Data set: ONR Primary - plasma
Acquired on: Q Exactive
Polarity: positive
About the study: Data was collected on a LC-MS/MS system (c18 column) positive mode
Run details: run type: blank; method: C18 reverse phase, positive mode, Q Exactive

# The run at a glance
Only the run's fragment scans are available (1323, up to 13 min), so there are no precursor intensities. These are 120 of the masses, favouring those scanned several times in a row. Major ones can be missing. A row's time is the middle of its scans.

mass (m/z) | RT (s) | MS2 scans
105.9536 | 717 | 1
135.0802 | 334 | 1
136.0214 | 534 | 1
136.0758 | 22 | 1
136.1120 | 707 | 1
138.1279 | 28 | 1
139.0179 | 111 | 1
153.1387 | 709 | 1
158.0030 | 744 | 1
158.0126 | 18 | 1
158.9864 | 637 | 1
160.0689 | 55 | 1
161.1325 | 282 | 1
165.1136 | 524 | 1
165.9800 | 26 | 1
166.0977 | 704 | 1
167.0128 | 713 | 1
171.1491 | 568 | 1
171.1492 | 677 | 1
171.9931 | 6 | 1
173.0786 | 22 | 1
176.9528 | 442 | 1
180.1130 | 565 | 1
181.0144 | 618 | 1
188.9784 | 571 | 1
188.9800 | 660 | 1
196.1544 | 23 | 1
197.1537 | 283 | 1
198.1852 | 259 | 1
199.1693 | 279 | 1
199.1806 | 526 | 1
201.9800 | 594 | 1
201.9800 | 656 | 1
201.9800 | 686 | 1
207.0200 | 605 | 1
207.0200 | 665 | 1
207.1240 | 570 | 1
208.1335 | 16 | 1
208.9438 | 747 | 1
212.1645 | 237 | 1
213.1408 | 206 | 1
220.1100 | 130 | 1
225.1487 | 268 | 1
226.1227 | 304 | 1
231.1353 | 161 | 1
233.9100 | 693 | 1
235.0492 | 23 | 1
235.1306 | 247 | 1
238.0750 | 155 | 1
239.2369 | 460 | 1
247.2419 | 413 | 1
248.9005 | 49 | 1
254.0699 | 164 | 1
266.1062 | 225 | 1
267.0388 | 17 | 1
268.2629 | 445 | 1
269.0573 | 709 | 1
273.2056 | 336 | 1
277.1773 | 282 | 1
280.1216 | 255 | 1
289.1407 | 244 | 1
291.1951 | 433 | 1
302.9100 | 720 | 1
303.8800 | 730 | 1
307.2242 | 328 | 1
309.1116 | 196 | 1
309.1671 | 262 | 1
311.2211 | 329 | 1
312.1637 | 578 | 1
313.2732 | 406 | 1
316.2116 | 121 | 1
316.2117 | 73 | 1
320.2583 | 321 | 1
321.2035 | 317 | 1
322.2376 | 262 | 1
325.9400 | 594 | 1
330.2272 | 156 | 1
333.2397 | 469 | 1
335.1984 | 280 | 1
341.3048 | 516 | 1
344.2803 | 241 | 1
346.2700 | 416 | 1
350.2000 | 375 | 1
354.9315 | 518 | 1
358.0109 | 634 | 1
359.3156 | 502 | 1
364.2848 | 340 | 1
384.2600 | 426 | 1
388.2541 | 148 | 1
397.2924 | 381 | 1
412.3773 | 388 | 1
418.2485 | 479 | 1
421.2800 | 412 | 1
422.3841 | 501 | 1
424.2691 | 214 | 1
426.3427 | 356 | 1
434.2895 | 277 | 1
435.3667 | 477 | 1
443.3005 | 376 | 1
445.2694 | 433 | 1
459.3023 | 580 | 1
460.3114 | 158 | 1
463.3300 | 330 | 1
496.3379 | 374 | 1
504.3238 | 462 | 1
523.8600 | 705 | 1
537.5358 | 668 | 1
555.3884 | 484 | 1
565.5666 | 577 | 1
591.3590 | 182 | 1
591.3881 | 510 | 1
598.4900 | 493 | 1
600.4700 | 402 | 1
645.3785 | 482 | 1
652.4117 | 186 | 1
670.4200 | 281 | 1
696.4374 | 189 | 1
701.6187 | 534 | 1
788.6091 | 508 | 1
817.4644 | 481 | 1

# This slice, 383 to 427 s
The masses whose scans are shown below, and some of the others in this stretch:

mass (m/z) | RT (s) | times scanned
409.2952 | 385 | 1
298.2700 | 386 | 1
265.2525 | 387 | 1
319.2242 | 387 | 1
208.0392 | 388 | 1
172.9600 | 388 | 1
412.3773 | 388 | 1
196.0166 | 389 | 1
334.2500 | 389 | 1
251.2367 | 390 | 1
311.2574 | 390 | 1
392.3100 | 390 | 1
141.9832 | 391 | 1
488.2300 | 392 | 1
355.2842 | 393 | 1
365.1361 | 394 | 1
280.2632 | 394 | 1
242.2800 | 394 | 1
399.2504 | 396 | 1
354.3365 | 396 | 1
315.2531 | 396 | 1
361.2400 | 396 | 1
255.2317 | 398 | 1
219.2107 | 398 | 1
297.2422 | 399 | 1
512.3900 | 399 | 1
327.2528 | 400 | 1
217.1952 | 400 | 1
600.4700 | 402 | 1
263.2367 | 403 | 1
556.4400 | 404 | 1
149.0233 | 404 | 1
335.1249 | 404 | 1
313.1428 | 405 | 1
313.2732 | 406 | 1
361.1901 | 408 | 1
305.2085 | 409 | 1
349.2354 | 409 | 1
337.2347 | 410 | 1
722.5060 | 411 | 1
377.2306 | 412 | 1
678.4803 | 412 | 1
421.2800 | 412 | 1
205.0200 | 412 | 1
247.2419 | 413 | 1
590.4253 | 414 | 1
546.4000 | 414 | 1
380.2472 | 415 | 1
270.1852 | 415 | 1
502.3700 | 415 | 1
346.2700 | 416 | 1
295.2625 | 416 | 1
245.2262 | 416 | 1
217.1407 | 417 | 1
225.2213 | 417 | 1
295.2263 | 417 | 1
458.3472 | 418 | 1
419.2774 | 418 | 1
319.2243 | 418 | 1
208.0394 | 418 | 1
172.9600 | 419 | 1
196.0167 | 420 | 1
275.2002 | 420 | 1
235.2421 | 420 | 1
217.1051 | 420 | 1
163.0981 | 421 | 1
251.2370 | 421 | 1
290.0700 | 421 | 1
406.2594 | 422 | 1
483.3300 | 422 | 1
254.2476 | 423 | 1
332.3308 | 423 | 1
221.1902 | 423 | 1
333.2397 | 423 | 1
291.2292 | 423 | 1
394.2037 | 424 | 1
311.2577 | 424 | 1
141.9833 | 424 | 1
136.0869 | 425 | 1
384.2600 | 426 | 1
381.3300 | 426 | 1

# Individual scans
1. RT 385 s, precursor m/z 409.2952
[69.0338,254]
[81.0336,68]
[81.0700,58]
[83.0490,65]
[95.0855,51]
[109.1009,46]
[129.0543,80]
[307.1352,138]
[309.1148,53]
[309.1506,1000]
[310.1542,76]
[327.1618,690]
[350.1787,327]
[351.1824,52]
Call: Composition C24H41O5+; not identified further. This ion alone may not settle the call. Some main peaks are unassigned, so the spectrum may be mixed.

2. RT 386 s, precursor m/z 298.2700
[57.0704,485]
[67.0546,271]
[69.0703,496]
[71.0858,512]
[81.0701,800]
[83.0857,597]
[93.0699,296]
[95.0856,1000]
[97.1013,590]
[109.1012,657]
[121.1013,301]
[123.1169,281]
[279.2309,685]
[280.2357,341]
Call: Low-mass fragments fit 97.1013 C7H13+, 95.0856 C7H11+, 93.0699 C7H9+, 83.0857 C6H11+, 81.0701 C6H9+, 71.0858 C5H11+, 69.0703 C5H9+, 67.0546 C5H7+, 57.0704 C4H9+. No confident formula. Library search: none.

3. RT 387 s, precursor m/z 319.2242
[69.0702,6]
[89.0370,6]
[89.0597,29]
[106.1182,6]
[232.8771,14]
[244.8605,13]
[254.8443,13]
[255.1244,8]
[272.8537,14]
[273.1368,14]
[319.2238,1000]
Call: Tentative composition C18H32NaO3+.

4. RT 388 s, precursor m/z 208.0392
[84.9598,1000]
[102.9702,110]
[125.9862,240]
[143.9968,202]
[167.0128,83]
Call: Probably not a sample metabolite as such: calcium adduct ion, CaC7H10N3O2+. (p = 0.80)

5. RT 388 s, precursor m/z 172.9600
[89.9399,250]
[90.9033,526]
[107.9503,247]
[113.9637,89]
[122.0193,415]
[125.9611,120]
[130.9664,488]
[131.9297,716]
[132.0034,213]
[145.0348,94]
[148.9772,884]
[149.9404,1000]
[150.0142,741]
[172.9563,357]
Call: Likely inorganic or metal-containing ion. (p = 0.80)

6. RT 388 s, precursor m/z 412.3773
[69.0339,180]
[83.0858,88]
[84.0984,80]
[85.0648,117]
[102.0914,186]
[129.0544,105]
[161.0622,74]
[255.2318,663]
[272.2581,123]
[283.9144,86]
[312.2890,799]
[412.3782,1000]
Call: Likely formula C25H49NO3 ([M+H]+, ion C25H50NO3+). (p = 0.87). Likely class: Fatty Acyls.
Annotated peaks:
- m/z 412.3782 C25H50NO3+ precursor
- m/z 312.2890 C19H38NO2+
- m/z 272.2581 C16H34NO2+
- m/z 255.2318 C16H31O2+
- m/z 129.0544 C6H9O3+
- m/z 102.0914 C5H12NO+
- m/z 85.0648 C5H9O+
- m/z 83.0858 C6H11+
- m/z 69.0339 C4H5O+
Structure candidates for C25H49NO3 [M+H]+, most likely first:
- CCCCCCCCCCCCCC(=O)OCCN1C(C)(C)CC(O)CC1(C)C (in silico) 0.18
- not listed 0.82

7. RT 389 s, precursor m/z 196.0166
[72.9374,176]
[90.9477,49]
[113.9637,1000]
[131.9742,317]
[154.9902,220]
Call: Likely inorganic or metal-containing ion. (p = 0.80)

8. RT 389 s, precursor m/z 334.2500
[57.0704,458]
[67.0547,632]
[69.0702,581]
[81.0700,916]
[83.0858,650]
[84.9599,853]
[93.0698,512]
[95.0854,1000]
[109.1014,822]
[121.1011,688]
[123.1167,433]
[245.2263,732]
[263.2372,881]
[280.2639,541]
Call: Low-mass fragments fit 123.1167 C9H15+, 121.1011 C9H13+, 109.1014 C8H13+, 95.0854 C7H11+, 93.0698 C7H9+, 83.0858 C6H11+, 81.0700 C6H9+, 69.0702 C5H9+, 67.0547 C5H7+, 57.0704 C4H9+. No confident formula. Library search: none. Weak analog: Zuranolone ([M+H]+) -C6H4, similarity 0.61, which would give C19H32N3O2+.

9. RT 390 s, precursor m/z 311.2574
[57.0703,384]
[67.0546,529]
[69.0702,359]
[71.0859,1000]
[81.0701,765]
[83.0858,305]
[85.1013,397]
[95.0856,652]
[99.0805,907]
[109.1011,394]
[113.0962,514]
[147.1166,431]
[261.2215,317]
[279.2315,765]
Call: A weak lead: FA 18:2;O methyl ester, C19H34O3, [M+H]+. (p = 0.64).
Annotated peaks:
- m/z 279.2315 C18H31O2+
- m/z 261.2215 C18H29O+
- m/z 147.1166 C11H15+
- m/z 113.0962 C7H13O+
- m/z 109.1011 C8H13+
- m/z 99.0805 C6H11O+
- m/z 95.0856 C7H11+
- m/z 85.1013 C6H13+
- m/z 83.0858 C6H11+
- m/z 81.0701 C6H9+
- m/z 71.0859 C5H11+
- m/z 69.0702 C5H9+
- m/z 67.0546 C5H7+
- m/z 57.0703 C4H9+

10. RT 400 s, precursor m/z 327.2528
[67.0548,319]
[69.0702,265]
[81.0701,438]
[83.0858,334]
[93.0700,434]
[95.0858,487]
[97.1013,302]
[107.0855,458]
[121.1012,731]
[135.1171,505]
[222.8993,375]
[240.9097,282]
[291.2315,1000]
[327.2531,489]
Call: Tentative composition C19H35O4+. (p = 0.80).
Annotated peaks:
- m/z 327.2531 C19H35O4+ precursor
- m/z 291.2315 C19H31O2+
- m/z 135.1171 C10H15+
- m/z 121.1012 C9H13+
- m/z 107.0855 C8H11+
- m/z 97.1013 C7H13+
- m/z 95.0858 C7H11+
- m/z 93.0700 C7H9+
- m/z 83.0858 C6H11+
- m/z 81.0701 C6H9+
- m/z 69.0702 C5H9+
- m/z 67.0548 C5H7+

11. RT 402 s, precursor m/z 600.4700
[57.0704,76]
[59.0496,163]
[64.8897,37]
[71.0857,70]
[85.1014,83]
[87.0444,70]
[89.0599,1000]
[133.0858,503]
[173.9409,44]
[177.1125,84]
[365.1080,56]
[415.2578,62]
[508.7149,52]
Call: Likely Polidocanol, CCCCCCCCCCCCOCCOCCOCCOCCOCCOCCOCCOCCOCCO or a close isomer (C30H62O10, [M+NH4]+). (p = 0.83). Likely class: Organooxygen compounds.
Annotated peaks:
- m/z 177.1125 C8H17O4+
- m/z 133.0858 C6H13O3+
- m/z 89.0599 C4H9O2+
- m/z 87.0444 C4H7O2+
- m/z 85.1014 C6H13+
- m/z 71.0857 C5H11+
- m/z 59.0496 C3H7O+
- m/z 57.0704 C4H9+

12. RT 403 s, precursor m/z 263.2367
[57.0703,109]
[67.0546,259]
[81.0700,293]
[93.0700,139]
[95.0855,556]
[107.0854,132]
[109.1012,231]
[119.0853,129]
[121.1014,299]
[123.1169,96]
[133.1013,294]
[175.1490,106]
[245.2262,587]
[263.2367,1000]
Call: Composition C18H31O+; not identified further. (p = 1.00). Likely class: Fatty Acyls.
Annotated peaks:
- m/z 263.2367 C18H31O+ precursor
- m/z 245.2262 C18H29+
- m/z 175.1490 C13H19+
- m/z 133.1013 C10H13+
- m/z 123.1169 C9H15+
- m/z 121.1014 C9H13+
- m/z 119.0853 C9H11+
- m/z 109.1012 C8H13+
- m/z 107.0854 C8H11+
- m/z 95.0855 C7H11+
- m/z 93.0700 C7H9+
- m/z 81.0700 C6H9+
- m/z 67.0546 C5H7+
- m/z 57.0703 C4H9+

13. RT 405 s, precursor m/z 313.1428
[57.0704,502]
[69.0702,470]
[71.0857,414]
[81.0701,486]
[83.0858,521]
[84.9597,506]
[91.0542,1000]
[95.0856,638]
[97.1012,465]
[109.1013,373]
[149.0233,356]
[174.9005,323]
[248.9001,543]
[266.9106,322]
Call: Tentative composition C19H21O4+. (p = 0.84).
Annotated peaks:
- m/z 149.0233 C8H5O3+
- m/z 109.1013 C8H13+
- m/z 97.1012 C7H13+
- m/z 95.0856 C7H11+
- m/z 91.0542 C7H7+
- m/z 83.0858 C6H11+
- m/z 81.0701 C6H9+
- m/z 71.0857 C5H11+
- m/z 69.0702 C5H9+
- m/z 57.0704 C4H9+

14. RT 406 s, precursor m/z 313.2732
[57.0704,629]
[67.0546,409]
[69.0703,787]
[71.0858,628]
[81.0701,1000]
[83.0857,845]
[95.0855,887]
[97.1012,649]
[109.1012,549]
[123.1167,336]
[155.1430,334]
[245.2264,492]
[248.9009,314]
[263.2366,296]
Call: Composition C19H37O3+; not identified further. (p = 1.00). Likely class: Fatty Acyls.
Annotated peaks:
- m/z 263.2366 C18H31O+
- m/z 245.2264 C18H29+
- m/z 155.1430 C10H19O+
- m/z 123.1167 C9H15+
- m/z 109.1012 C8H13+
- m/z 97.1012 C7H13+
- m/z 95.0855 C7H11+
- m/z 83.0857 C6H11+
- m/z 81.0701 C6H9+
- m/z 71.0858 C5H11+
- m/z 69.0703 C5H9+
- m/z 67.0546 C5H7+
- m/z 57.0704 C4H9+

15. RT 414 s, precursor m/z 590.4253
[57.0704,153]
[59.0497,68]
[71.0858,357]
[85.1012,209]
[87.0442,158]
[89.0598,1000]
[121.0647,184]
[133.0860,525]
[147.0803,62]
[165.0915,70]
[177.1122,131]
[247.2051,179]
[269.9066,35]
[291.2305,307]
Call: Likely formula C31H56O9 ([M+NH4]+, ion C31H60NO9+). (p = 0.97). Likely class: Phenol ethers.
Annotated peaks:
- m/z 247.2051 C17H27O+
- m/z 165.0915 C10H13O2+
- m/z 147.0803 C10H11O+
- m/z 121.0647 C8H9O+
- m/z 87.0442 C4H7O2+
- m/z 85.1012 C6H13+
- m/z 71.0858 C5H11+
- m/z 59.0497 C3H7O+
- m/z 57.0704 C4H9+
Structure candidates for C31H56O9 [M+NH4]+, most likely first:
- CCCCCCCCCc1ccc(OCCOCCOCCOCCOCCOCCOCCOCCO)cc1 0.42
- CCCCCCC(C)(C)c1ccc(OCCOCCOCCOCCOCCOCCOCCOCCO)cc1 0.07
- CCC(C)CCC(CC)c1ccc(OCCOCCOCCOCCOCCOCCOCCOCCO)cc1 0.03
- not listed 0.48

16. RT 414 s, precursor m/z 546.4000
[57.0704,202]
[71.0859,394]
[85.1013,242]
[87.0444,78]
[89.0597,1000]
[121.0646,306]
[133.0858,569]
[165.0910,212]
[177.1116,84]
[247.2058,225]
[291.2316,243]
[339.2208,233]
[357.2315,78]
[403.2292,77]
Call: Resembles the [M+NH4]+ spectrum of Nonoxynol-9 (CCCCCCCCCc1ccc(OCCOCCOCCOCCOCCOCCOCCOCCOCCO)cc1, m/z 634.4525); the precursor differs by -C4H8O2. Formula C29H52O8, [M+NH4]+. The link is tentative.
Annotated peaks:
- m/z 291.2316 C19H31O2+
- m/z 247.2058 C17H27O+
- m/z 165.0910 C10H13O2+
- m/z 121.0646 C8H9O+
- m/z 87.0444 C4H7O2+
- m/z 85.1013 C6H13+
- m/z 71.0859 C5H11+
- m/z 57.0704 C4H9+

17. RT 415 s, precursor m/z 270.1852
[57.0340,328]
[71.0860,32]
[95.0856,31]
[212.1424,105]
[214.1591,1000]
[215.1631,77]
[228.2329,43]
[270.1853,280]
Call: Likely formula C18H23NO ([M+H]+, ion C18H24NO+). (p = 0.95).
Annotated peaks:
- m/z 270.1853 C18H24NO+ precursor
- m/z 214.1591 C15H20N+
- m/z 212.1424 C15H18N+
- m/z 57.0340 C3H5O+

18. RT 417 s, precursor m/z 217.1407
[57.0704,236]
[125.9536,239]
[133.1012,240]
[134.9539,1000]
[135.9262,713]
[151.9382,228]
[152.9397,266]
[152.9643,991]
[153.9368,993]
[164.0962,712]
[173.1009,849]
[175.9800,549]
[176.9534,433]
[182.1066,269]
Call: No confident formula. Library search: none.

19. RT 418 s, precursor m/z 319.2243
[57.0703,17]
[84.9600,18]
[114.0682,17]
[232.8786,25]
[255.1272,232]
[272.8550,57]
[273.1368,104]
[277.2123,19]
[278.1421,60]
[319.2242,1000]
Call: Composition C18H32NaO3+; not identified further. This ion alone may not settle the call.

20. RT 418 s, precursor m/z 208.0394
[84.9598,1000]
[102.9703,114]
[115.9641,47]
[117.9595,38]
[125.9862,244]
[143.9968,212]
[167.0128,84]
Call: Probably not a sample metabolite as such: calcium adduct ion, CaC7H10N3O2+. (p = 0.80)

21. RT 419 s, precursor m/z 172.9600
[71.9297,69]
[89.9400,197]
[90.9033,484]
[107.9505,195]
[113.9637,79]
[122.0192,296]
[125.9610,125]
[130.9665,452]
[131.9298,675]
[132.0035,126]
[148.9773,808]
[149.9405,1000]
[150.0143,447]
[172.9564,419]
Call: Likely inorganic or metal-containing ion. (p = 0.80)

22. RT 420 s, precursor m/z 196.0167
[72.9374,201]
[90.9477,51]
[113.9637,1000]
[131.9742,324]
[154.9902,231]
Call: Likely inorganic or metal-containing ion. (p = 0.80)

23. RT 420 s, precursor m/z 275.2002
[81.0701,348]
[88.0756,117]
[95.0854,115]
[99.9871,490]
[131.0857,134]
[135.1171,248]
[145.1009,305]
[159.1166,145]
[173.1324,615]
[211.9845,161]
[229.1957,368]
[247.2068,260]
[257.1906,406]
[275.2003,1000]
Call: Precursor loses H2O to 257.1906, CH2O2 to 229.1957. Low-mass fragments fit 173.1324 C13H17+, 159.1166 C12H15+, 145.1009 C11H13+, 135.1171 C10H15+, 131.0857 C10H11+, 95.0854 C7H11+, 81.0701 C6H9+. No confident formula. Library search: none.

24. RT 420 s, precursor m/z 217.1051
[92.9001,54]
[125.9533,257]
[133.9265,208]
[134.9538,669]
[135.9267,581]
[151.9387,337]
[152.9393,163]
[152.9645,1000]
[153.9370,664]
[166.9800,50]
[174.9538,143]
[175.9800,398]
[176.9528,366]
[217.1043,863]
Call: Likely inorganic or metal-containing ion. (p = 0.80)

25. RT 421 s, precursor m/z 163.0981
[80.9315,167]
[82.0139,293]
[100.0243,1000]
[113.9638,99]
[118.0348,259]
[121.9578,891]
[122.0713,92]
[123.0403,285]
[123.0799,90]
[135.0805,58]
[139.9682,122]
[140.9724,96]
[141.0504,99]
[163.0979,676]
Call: Low-mass fragments fit 135.0805 C9H11O+, 122.0713 C6H8N3+. No confident formula. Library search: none.

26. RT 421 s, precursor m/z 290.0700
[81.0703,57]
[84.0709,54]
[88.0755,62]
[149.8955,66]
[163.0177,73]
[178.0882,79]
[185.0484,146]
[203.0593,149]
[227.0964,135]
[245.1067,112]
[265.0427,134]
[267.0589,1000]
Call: Low-mass fragments fit 88.0755 C4H10NO+, 81.0703 C6H9+. No confident formula. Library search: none.

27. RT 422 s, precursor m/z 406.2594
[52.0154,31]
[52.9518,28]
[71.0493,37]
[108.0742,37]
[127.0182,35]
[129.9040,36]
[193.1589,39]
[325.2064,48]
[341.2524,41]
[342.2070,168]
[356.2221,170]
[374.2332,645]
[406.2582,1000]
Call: Likely formula C23H35NO5 ([M+H]+, ion C23H36NO5+). (p = 0.76). Likely class: Prenol lipids.
Annotated peaks:
- m/z 406.2582 C23H36NO5+ precursor
- m/z 374.2332 C22H32NO4+
- m/z 356.2221 C22H30NO3+
- m/z 342.2070 C21H28NO3+
- m/z 193.1589 C13H21O+
- m/z 71.0493 C4H7O+

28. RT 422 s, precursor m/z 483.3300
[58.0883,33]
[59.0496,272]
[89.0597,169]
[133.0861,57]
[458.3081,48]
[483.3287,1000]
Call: Low-mass fragments fit 133.0861 C6H13O3+, 89.0597 C4H9O2+, 59.0496 C3H7O+. Candidate ion formulas, none certain: C27H47O7+, score 0.20. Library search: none.

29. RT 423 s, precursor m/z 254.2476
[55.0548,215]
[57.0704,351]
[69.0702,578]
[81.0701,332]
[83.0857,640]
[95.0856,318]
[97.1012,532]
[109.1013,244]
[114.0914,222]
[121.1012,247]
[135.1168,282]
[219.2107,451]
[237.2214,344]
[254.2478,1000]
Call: Likely formula C16H31NO ([M+H]+, ion C16H32NO+). (p = 0.75). Likely class: Fatty Acyls.
Annotated peaks:
- m/z 254.2478 C16H32NO+ precursor
- m/z 237.2214 C16H29O+
- m/z 219.2107 C16H27+
- m/z 135.1168 C10H15+
- m/z 121.1012 C9H13+
- m/z 114.0914 C6H12NO+
- m/z 109.1013 C8H13+
- m/z 97.1012 C7H13+
- m/z 95.0856 C7H11+
- m/z 83.0857 C6H11+
- m/z 81.0701 C6H9+
- m/z 69.0702 C5H9+
- m/z 57.0704 C4H9+
- m/z 55.0548 C4H7+

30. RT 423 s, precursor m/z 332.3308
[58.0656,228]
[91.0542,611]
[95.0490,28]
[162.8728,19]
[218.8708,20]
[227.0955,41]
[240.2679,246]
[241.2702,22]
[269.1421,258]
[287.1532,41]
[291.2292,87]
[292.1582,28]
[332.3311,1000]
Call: Composition C23H42N+; not identified further. This scan alone may not settle the call. (p = 0.96).
Annotated peaks:
- m/z 332.3311 C23H42N+ precursor
- m/z 240.2679 C16H34N+
- m/z 91.0542 C7H7+
- m/z 58.0656 C3H8N+

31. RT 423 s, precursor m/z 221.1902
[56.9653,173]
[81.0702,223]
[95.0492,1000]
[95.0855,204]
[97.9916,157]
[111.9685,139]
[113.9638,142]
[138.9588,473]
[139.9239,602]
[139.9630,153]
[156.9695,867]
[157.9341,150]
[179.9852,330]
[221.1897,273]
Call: Likely formula C15H24O ([M+H]+, ion C15H25O+). Some main peaks are unassigned, so the spectrum may be mixed.

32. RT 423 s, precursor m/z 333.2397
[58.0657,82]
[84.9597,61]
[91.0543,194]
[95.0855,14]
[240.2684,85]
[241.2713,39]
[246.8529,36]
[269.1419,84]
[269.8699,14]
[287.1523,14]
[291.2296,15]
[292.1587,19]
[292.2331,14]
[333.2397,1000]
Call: Composition C19H34NaO3+; not identified further. This ion alone may not settle the call.

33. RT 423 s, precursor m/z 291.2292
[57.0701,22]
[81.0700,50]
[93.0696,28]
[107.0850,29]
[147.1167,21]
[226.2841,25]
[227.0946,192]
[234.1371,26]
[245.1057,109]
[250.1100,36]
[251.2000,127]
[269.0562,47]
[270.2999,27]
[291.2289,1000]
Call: Composition C17H32NaO2+; not identified further. This ion alone may not settle the call.

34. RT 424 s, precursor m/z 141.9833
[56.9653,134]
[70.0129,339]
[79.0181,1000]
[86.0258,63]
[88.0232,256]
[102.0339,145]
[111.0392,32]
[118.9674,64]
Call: Low-mass fragments fit 79.0181 C5H3O+. No confident formula. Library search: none.

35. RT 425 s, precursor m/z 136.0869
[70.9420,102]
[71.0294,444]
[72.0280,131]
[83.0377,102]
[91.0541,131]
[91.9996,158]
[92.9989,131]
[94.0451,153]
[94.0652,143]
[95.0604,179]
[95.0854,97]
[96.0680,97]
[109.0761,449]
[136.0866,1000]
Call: Tentative composition C7H10N3+.

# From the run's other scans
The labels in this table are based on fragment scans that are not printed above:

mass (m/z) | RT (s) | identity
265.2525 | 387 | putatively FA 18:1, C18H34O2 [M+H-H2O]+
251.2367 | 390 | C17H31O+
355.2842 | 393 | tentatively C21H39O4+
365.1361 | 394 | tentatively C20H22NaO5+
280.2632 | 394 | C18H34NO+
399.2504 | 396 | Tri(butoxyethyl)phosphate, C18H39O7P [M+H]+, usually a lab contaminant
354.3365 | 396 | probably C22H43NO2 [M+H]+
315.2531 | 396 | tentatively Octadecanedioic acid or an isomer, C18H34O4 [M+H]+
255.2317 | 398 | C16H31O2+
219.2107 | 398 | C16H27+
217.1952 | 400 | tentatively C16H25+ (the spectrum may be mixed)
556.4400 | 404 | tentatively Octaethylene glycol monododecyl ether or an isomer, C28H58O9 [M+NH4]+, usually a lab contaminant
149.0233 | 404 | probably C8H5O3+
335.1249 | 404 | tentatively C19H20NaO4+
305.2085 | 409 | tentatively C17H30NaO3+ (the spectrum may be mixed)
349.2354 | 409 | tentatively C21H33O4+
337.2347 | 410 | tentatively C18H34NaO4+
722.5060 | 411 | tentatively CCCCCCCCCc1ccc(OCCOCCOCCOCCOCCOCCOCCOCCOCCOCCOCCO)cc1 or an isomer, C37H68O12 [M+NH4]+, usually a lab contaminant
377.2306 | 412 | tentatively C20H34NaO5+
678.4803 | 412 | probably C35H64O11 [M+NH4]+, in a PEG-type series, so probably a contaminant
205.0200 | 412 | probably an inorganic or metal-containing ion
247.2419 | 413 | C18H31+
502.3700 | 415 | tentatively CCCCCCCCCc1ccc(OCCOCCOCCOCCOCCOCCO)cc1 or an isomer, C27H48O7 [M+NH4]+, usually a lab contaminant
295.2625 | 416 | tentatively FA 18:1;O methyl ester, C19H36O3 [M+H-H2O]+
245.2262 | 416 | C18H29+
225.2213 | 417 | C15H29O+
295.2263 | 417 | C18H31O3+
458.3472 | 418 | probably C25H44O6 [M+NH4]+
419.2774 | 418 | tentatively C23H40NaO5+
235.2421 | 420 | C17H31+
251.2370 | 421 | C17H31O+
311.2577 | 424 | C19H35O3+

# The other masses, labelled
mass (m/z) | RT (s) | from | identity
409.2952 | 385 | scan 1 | probably C24H41O5+ (the spectrum may be mixed)
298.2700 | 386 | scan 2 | not assigned
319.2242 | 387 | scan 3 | tentatively C18H32NaO3+
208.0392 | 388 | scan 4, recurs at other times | probably a calcium adduct ion (perhaps background, or a peak's tail)
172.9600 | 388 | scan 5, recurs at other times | probably an inorganic or metal-containing ion (perhaps background, or a peak's tail)
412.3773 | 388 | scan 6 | probably C25H49NO3 [M+H]+
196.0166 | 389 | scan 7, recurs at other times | probably an inorganic or metal-containing ion (perhaps background, or a peak's tail)
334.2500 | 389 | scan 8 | not assigned
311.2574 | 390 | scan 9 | tentatively FA 18:2;O methyl ester, C19H34O3 [M+H]+
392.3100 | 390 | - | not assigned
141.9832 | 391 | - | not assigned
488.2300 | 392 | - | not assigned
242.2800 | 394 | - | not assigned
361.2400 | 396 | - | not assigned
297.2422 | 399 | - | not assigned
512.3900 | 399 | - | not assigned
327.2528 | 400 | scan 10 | tentatively C19H35O4+
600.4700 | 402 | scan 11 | likely Polidocanol or an isomer, C30H62O10 [M+NH4]+, usually a lab contaminant
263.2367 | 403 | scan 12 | C18H31O+
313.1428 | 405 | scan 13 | tentatively C19H21O4+
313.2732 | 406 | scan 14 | C19H37O3+
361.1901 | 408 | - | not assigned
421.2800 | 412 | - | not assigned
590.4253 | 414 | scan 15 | probably C31H56O9 [M+NH4]+, in a PEG-type series, so probably a contaminant
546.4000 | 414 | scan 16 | probably C29H52O8 [M+NH4]+, in a PEG-type series, so probably a contaminant
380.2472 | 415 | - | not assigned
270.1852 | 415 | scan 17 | probably C18H23NO [M+H]+
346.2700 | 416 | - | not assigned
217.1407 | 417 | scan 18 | not assigned
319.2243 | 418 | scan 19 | probably C18H32NaO3+
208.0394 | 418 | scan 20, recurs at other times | probably a calcium adduct ion (perhaps background, or a peak's tail)
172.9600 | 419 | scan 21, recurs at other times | probably an inorganic or metal-containing ion (perhaps background, or a peak's tail)
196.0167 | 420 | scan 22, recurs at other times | probably an inorganic or metal-containing ion (perhaps background, or a peak's tail)
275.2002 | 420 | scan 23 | not assigned
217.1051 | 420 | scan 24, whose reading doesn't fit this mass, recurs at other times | not assigned (perhaps background, or a peak's tail)
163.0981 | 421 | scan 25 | not assigned
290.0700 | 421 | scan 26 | not assigned
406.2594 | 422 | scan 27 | probably C23H35NO5 [M+H]+
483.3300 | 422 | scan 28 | not assigned
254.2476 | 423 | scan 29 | probably C16H31NO [M+H]+
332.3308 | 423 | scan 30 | probably C23H42N+
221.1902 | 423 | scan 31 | probably C15H24O [M+H]+ (the spectrum may be mixed)
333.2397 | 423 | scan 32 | probably C19H34NaO3+
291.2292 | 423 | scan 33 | probably C17H32NaO2+
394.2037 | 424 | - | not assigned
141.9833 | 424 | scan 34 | not assigned
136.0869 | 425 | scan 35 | tentatively C7H10N3+
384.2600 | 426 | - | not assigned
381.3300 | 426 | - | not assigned